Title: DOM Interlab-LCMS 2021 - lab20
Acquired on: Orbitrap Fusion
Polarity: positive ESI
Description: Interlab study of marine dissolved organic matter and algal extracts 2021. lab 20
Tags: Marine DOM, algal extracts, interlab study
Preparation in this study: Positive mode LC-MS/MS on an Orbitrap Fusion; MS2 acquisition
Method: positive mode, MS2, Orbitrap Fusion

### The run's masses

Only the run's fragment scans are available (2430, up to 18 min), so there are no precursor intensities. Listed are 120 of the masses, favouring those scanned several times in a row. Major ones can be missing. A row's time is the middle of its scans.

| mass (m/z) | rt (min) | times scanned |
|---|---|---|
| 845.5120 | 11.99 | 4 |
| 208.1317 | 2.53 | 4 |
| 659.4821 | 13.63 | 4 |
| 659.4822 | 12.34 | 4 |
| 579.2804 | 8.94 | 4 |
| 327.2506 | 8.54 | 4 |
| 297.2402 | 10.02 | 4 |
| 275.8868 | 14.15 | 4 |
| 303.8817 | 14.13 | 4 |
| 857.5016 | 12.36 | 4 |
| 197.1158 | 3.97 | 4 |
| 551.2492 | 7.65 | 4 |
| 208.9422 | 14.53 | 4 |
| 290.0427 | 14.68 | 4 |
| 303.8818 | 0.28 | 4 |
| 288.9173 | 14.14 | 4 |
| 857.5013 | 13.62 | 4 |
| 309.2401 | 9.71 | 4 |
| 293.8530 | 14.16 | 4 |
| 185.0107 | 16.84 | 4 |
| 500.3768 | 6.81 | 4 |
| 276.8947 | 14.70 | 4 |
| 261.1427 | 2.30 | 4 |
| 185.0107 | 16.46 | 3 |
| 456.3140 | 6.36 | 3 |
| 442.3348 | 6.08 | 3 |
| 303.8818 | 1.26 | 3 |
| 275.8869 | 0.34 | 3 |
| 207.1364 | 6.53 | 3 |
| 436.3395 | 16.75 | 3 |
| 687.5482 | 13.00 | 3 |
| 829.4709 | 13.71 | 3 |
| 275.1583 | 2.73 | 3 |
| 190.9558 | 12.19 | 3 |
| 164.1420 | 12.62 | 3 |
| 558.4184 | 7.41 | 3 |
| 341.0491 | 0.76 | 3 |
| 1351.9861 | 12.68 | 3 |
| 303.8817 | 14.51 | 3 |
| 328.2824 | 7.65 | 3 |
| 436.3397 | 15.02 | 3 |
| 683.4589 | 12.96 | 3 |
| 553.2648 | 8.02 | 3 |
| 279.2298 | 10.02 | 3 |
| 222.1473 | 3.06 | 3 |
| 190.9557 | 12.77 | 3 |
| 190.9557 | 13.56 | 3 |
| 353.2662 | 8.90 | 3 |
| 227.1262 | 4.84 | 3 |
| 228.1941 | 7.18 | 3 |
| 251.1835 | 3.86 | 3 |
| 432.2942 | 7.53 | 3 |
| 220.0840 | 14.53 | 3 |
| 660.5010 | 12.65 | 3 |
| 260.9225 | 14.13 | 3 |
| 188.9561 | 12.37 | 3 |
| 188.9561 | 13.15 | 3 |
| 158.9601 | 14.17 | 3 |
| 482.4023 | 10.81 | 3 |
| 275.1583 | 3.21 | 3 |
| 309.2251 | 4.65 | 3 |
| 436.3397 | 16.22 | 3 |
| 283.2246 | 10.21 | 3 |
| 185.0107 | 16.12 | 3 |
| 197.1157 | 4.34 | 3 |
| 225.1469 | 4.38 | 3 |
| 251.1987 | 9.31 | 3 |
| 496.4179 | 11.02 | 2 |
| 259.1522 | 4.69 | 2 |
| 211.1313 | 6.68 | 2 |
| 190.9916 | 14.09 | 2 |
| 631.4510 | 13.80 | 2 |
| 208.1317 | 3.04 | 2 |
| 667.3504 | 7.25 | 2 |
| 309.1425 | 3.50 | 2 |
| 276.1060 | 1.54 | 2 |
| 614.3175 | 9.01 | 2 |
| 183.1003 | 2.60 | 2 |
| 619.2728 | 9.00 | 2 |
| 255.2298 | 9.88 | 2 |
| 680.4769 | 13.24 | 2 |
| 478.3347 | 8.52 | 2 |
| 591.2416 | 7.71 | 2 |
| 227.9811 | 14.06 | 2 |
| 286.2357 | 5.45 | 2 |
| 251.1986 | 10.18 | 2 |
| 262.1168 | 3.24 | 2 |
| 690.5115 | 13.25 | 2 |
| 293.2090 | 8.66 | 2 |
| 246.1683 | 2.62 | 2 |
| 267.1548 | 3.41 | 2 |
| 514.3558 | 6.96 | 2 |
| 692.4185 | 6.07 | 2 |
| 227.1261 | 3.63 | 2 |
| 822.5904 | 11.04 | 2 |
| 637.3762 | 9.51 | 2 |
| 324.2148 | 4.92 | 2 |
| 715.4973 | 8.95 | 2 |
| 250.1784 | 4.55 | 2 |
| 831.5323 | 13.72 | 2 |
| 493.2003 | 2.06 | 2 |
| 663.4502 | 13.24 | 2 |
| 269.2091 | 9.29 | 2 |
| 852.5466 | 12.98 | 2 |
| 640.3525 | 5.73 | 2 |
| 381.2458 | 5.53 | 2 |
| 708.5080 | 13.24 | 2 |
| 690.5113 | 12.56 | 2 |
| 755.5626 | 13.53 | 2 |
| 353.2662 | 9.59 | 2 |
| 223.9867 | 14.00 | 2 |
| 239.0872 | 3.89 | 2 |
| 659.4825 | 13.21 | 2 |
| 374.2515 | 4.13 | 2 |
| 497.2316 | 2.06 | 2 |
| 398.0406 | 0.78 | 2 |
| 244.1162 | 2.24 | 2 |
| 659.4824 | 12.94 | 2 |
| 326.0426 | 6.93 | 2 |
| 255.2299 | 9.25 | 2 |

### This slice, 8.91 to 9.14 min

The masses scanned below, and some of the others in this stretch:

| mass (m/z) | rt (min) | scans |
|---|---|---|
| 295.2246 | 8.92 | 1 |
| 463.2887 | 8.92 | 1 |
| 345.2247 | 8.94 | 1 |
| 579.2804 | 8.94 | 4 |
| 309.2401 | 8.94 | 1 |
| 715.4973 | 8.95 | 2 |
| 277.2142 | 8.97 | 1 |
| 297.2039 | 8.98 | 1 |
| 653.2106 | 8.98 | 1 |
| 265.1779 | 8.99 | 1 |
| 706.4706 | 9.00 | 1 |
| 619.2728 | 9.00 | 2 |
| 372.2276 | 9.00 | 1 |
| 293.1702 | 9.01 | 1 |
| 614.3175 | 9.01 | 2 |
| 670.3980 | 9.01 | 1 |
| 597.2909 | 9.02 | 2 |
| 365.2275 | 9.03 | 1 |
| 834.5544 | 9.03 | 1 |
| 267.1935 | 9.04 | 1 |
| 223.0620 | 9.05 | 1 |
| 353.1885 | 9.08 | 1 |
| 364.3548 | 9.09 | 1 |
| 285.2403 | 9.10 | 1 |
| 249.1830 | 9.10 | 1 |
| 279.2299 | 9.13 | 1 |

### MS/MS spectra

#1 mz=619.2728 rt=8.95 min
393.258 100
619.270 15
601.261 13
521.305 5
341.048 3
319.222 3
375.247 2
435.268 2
Losses from the precursor: H2O to 601.261. Formula candidates: C27H48NaO12S+ 0.40. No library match.

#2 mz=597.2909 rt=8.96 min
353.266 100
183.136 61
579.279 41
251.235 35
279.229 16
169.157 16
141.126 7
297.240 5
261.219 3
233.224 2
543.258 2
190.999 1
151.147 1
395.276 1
Losses from the precursor: H2O to 579.279. Formula candidates: C36H41N2O6+ 0.64. If right, neutral C36H40N2O6, [M+H]+. Assuming C36H41N2O6+: fragments: 579.279 C36H39N2O5+, 279.229 C18H31O2+, 251.235 C17H31O+, 183.136 C11H19O2+, 169.157 C11H21O+, 141.126 C9H17O+. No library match.

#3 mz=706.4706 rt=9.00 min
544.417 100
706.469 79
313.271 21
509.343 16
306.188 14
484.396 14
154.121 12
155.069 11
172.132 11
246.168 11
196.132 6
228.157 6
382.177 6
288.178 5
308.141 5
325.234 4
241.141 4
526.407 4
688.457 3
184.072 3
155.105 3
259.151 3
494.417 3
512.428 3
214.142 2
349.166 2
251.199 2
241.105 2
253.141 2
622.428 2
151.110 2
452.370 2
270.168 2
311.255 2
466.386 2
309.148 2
Likely formula C36H67NO12 ([M+H]+, ion C36H68NO12+).
Peak assignments:
706.469: C36H68NO12+ precursor
544.417: C30H58NO7+ (C6H10O5 lost)
484.396: C28H54NO5+
325.234: C19H33O4+
313.271: C19H37O3+
308.141: C23H18N+
306.188: C14H28NO6+
288.178: C14H26NO5+
246.168: C12H24NO4+
241.141: C13H21O4+
228.157: C12H22NO3+
196.132: C11H18NO2+
172.132: C9H18NO2+
155.069: C8H11O3+
154.121: C9H16NO+

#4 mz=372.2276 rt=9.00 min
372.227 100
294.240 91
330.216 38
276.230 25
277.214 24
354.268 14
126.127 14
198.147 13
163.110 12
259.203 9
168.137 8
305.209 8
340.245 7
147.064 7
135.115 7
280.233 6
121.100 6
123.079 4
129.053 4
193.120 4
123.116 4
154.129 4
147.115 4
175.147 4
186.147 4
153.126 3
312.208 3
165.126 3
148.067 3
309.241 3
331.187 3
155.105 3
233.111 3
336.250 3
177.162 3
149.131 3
Losses from the precursor: C2H2O to 330.216. Fragments with one fitting formula: 168.137 C10H18NO+, 163.110 C11H15O+, 147.064 C6H11O4+, 135.115 C10H15+, 126.127 C8H16N+, 121.100 C9H13+. Formula: undetermined. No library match.

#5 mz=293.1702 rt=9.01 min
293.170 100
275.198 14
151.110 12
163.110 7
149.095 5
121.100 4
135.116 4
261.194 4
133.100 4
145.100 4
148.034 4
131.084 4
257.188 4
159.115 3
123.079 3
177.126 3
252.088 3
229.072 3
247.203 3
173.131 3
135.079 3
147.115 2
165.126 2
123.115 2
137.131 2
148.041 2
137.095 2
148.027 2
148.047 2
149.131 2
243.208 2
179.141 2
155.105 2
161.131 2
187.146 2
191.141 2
Likely formula C15H26O4 ([M+Na]+, ion C15H26NaO4+). Another ion of the same compound would help confirm this.
Peak assignments:
293.170: C15H26NaO4+ precursor
191.141: C13H19O+
187.146: C14H19+
179.141: C12H19O+ (C3H7NaO3 lost)
177.126: C12H17O+
173.131: C13H17+
165.126: C11H17O+ (C4H9NaO3 lost)
163.110: C11H15O+
161.131: C12H17+
159.115: C12H15+
155.105: C9H15O2+ (C6H11NaO2 lost)
151.110: C10H15O+ (C5H11NaO3 lost)
149.131: C11H17+ (C4H9NaO4 lost)
149.095: C10H13O+
147.115: C11H15+
145.100: C11H13+
137.131: C10H17+ (C5H9NaO4 lost)
137.095: C9H13O+ (C6H13NaO3 lost)
135.116: C10H15+ (C5H11NaO4 lost)
135.079: C9H11O+
133.100: C10H13+
131.084: C10H11+
123.115: C9H15+ (C6H11NaO4 lost)
123.079: C8H11O+ (C7H15NaO3 lost)
121.100: C9H13+ (C6H13NaO4 lost)

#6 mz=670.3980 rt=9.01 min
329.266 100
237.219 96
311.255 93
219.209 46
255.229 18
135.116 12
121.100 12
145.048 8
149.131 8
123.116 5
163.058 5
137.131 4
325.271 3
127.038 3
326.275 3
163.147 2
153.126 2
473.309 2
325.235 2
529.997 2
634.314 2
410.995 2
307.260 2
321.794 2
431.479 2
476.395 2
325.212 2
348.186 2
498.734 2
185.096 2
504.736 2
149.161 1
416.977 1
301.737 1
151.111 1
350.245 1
Fragments with one fitting formula: 149.131 C11H17+, 145.048 C6H9O4+, 135.116 C10H15+, 123.116 C9H15+, 121.100 C9H13+. Formula: undetermined. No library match.

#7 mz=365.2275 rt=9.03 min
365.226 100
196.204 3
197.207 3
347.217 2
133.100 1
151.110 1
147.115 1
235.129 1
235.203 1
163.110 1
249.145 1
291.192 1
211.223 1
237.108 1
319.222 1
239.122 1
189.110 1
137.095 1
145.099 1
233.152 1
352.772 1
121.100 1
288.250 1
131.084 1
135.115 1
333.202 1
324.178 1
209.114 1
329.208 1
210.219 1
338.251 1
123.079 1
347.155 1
Losses from the precursor: H2O to 347.217, CH2O2 to 319.222. Fragments with one fitting formula: 163.110 C11H15O+, 151.110 C10H15O+, 147.115 C11H15+, 137.095 C9H13O+, 135.115 C10H15+, 133.100 C10H13+, 123.079 C8H11O+, 121.100 C9H13+. Formula: undetermined. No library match.

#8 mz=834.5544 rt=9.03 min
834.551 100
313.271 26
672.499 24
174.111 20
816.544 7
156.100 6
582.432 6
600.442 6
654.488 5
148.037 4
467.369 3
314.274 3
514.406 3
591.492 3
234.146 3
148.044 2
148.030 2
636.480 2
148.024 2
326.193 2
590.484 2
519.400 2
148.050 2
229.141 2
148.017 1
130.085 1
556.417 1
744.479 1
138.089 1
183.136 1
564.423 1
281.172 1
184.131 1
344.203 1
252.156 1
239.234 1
Losses from the precursor: H2O to 816.544. Fragments with one fitting formula: 174.111 C8H16NO3+, 156.100 C8H14NO2+, 130.085 C6H12NO2+. Formula: undetermined. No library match.

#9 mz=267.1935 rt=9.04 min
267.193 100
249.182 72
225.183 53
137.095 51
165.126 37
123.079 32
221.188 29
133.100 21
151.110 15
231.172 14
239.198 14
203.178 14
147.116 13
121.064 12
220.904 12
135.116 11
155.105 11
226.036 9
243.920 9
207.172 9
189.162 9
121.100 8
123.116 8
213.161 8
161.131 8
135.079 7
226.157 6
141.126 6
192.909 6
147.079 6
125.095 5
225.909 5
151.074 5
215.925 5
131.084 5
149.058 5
Ion formula C16H27O3+; adduct and structure open.
Peak assignments:
267.193: C16H27O3+ precursor
249.182: C16H25O2+ (H2O lost)
239.198: C15H27O2+ (CO lost)
231.172: C16H23O+ (2 H2O lost)
225.183: C14H25O2+ (C2H2O lost)
221.188: C15H25O+ (CH2O2 lost)
213.161: C16H21+ (3 H2O lost)
207.172: C14H23O+ (C2H4O2 lost)
203.178: C15H23+ (CH2O2 + H2O lost)
189.162: C14H21+ (C2H6O3 lost)
165.126: C11H17O+ (C5H10O2 lost)
161.131: C12H17+ (C4H10O3 lost)
155.105: C9H15O2+ (C7H12O lost)
151.110: C10H15O+ (C6H12O2 lost)
151.074: C9H11O2+ (C7H16O lost)
147.116: C11H15+ (C5H12O3 lost)
141.126: C9H17O+ (C7H10O2 lost)
137.095: C9H13O+ (C7H14O2 lost)
135.116: C10H15+ (C6H12O3 lost)
135.079: C9H11O+ (C7H16O2 lost)
133.100: C10H13+ (C6H14O3 lost)
131.084: C10H11+
125.095: C8H13O+ (C8H14O2 lost)
123.116: C9H15+ (C7H12O3 lost)
123.079: C8H11O+ (C8H16O2 lost)
121.100: C9H13+ (C7H14O3 lost)
121.064: C8H9O+ (C8H18O2 lost)

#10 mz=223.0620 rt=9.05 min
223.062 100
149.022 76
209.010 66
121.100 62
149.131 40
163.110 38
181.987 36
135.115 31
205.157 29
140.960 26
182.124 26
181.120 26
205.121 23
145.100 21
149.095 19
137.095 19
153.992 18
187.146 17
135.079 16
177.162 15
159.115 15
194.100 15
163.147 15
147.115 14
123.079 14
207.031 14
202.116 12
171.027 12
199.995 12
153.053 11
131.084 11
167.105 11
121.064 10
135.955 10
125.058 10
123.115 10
Fragments with one fitting formula: 135.079 C9H11O+, 131.084 C10H11+, 121.064 C8H9O+. Formula: undetermined. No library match.

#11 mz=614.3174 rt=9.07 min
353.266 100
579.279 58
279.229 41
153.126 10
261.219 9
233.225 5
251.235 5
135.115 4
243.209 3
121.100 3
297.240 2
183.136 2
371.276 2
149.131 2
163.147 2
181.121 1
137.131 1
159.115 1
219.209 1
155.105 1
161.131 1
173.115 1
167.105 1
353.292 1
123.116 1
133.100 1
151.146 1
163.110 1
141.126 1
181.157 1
Ion formula probably C27H52NO12S+.
Peak assignments:
579.279: C27H47O11S+ (H2O + NH3 lost)
353.266: C21H37O4+
279.229: C18H31O2+
261.219: C18H29O+
251.235: C17H31O+
233.225: C17H29+
153.126: C10H17O+

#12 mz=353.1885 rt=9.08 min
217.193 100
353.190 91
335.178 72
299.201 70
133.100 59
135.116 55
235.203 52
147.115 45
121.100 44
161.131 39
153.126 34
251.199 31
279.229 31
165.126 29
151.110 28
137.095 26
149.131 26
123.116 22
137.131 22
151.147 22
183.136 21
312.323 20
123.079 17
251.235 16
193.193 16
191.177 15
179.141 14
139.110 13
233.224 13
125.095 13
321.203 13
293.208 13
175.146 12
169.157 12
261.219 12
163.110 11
Losses from the precursor: H2O to 335.178. Fragments with one fitting formula: 169.157 C11H21O+, 165.126 C11H17O+, 163.110 C11H15O+, 161.131 C12H17+, 153.126 C10H17O+, 151.147 C11H19+, 151.110 C10H15O+, 149.131 C11H17+, 147.115 C11H15+, 139.110 C9H15O+, 137.131 C10H17+, 137.095 C9H13O+, 135.116 C10H15+, 133.100 C10H13+, 125.095 C8H13O+, 123.116 C9H15+, 123.079 C8H11O+, 121.100 C9H13+. Formula: undetermined. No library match.

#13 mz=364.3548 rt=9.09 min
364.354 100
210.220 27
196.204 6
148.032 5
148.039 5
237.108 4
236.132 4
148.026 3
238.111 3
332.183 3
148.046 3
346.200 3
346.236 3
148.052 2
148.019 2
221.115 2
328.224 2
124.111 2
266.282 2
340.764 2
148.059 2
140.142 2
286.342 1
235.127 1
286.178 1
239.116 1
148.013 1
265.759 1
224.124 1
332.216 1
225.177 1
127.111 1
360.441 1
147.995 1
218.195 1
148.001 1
Fragments with one fitting formula: 124.111 C8H14N+. Formula candidates: C24H46NO+ 0.16. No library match.

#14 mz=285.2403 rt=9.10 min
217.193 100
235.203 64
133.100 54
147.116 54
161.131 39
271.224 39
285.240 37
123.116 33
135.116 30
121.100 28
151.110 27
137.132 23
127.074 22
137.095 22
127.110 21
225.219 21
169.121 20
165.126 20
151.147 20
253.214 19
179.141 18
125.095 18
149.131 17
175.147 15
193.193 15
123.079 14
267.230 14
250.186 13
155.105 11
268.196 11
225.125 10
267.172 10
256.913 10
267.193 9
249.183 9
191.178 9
Ion formula C17H33O3+; adduct and structure open. Class: Fatty Acyls.
Peak assignments:
285.240: C17H33O3+ precursor
271.224: C16H31O3+ (CH2 lost)
267.230: C17H31O2+ (H2O lost)
253.214: C16H29O2+ (CH4O lost)
235.203: C16H27O+
225.219: C15H29O+ (C2H4O2 lost)
217.193: C16H25+
193.193: C14H25+ (C3H8O3 lost)
191.178: C14H23+
169.121: C10H17O2+ (C7H16O lost)
155.105: C9H15O2+ (C8H18O lost)
151.147: C11H19+ (C6H14O3 lost)
151.110: C10H15O+
149.131: C11H17+
147.116: C11H15+
137.132: C10H17+ (C7H16O3 lost)
137.095: C9H13O+
135.116: C10H15+
133.100: C10H13+
127.110: C8H15O+ (C9H18O2 lost)
127.074: C7H11O2+ (C10H22O lost)
125.095: C8H13O+ (C9H20O2 lost)
123.116: C9H15+ (C8H18O3 lost)
123.079: C8H11O+
121.100: C9H13+

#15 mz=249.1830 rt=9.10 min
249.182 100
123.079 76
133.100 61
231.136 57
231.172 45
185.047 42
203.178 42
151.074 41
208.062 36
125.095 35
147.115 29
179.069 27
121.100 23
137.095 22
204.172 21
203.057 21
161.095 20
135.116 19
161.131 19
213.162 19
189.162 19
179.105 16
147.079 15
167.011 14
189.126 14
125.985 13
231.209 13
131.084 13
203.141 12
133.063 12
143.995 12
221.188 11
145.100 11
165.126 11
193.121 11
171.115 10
Ion formula C16H25O2+; adduct and structure open.
Peak assignments:
249.182: C16H25O2+ precursor
231.172: C16H23O+ (H2O lost)
221.188: C15H25O+ (CO lost)
213.162: C16H21+ (2 H2O lost)
203.178: C15H23+ (CH2O2 lost)
203.141: C14H19O+ (C2H6O lost)
193.121: C12H17O2+ (C4H8 lost)
189.162: C14H21+ (C2H4O2 lost)
189.126: C13H17O+ (C3H8O lost)
179.105: C11H15O2+ (C5H10 lost)
171.115: C13H15+
165.126: C11H17O+ (C5H8O lost)
161.131: C12H17+ (C4H8O2 lost)
161.095: C11H13O+ (C5H12O lost)
151.074: C9H11O2+ (C7H14 lost)
147.115: C11H15+ (C5H10O2 lost)
147.079: C10H11O+ (C6H14O lost)
145.100: C11H13+ (C5H12O2 lost)
137.095: C9H13O+ (C7H12O lost)
135.116: C10H15+ (C6H10O2 lost)
133.100: C10H13+ (C6H12O2 lost)
133.063: C9H9O+ (C7H16O lost)
131.084: C10H11+ (C6H14O2 lost)
125.095: C8H13O+ (C8H12O lost)
123.079: C8H11O+ (C8H14O lost)
121.100: C9H13+ (C7H12O2 lost)

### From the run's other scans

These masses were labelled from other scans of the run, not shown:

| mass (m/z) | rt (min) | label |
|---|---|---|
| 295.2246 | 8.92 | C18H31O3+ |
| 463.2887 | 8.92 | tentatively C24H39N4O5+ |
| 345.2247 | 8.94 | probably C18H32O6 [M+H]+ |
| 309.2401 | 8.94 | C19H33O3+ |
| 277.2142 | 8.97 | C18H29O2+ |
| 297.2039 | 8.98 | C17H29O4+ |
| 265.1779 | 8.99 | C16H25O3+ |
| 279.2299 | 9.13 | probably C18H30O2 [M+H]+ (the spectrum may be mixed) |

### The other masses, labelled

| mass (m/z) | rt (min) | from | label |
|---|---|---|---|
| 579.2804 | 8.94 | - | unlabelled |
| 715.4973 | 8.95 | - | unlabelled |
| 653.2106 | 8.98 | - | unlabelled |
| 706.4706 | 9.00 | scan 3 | probably C36H67NO12 [M+H]+ |
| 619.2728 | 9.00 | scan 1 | unlabelled |
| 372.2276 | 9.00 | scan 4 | unlabelled |
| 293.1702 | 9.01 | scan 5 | probably C15H26O4 [M+Na]+ |
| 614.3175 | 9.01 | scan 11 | tentatively C27H52NO12S+ |
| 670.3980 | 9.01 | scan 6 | unlabelled |
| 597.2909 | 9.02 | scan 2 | unlabelled |
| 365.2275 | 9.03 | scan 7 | unlabelled |
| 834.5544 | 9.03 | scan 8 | unlabelled |
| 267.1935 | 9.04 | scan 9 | C16H27O3+ |
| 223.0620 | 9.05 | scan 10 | unlabelled |
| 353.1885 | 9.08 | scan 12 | unlabelled |
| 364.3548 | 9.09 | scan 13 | unlabelled |
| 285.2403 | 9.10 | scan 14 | C17H33O3+ |
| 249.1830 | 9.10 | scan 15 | C16H25O2+ |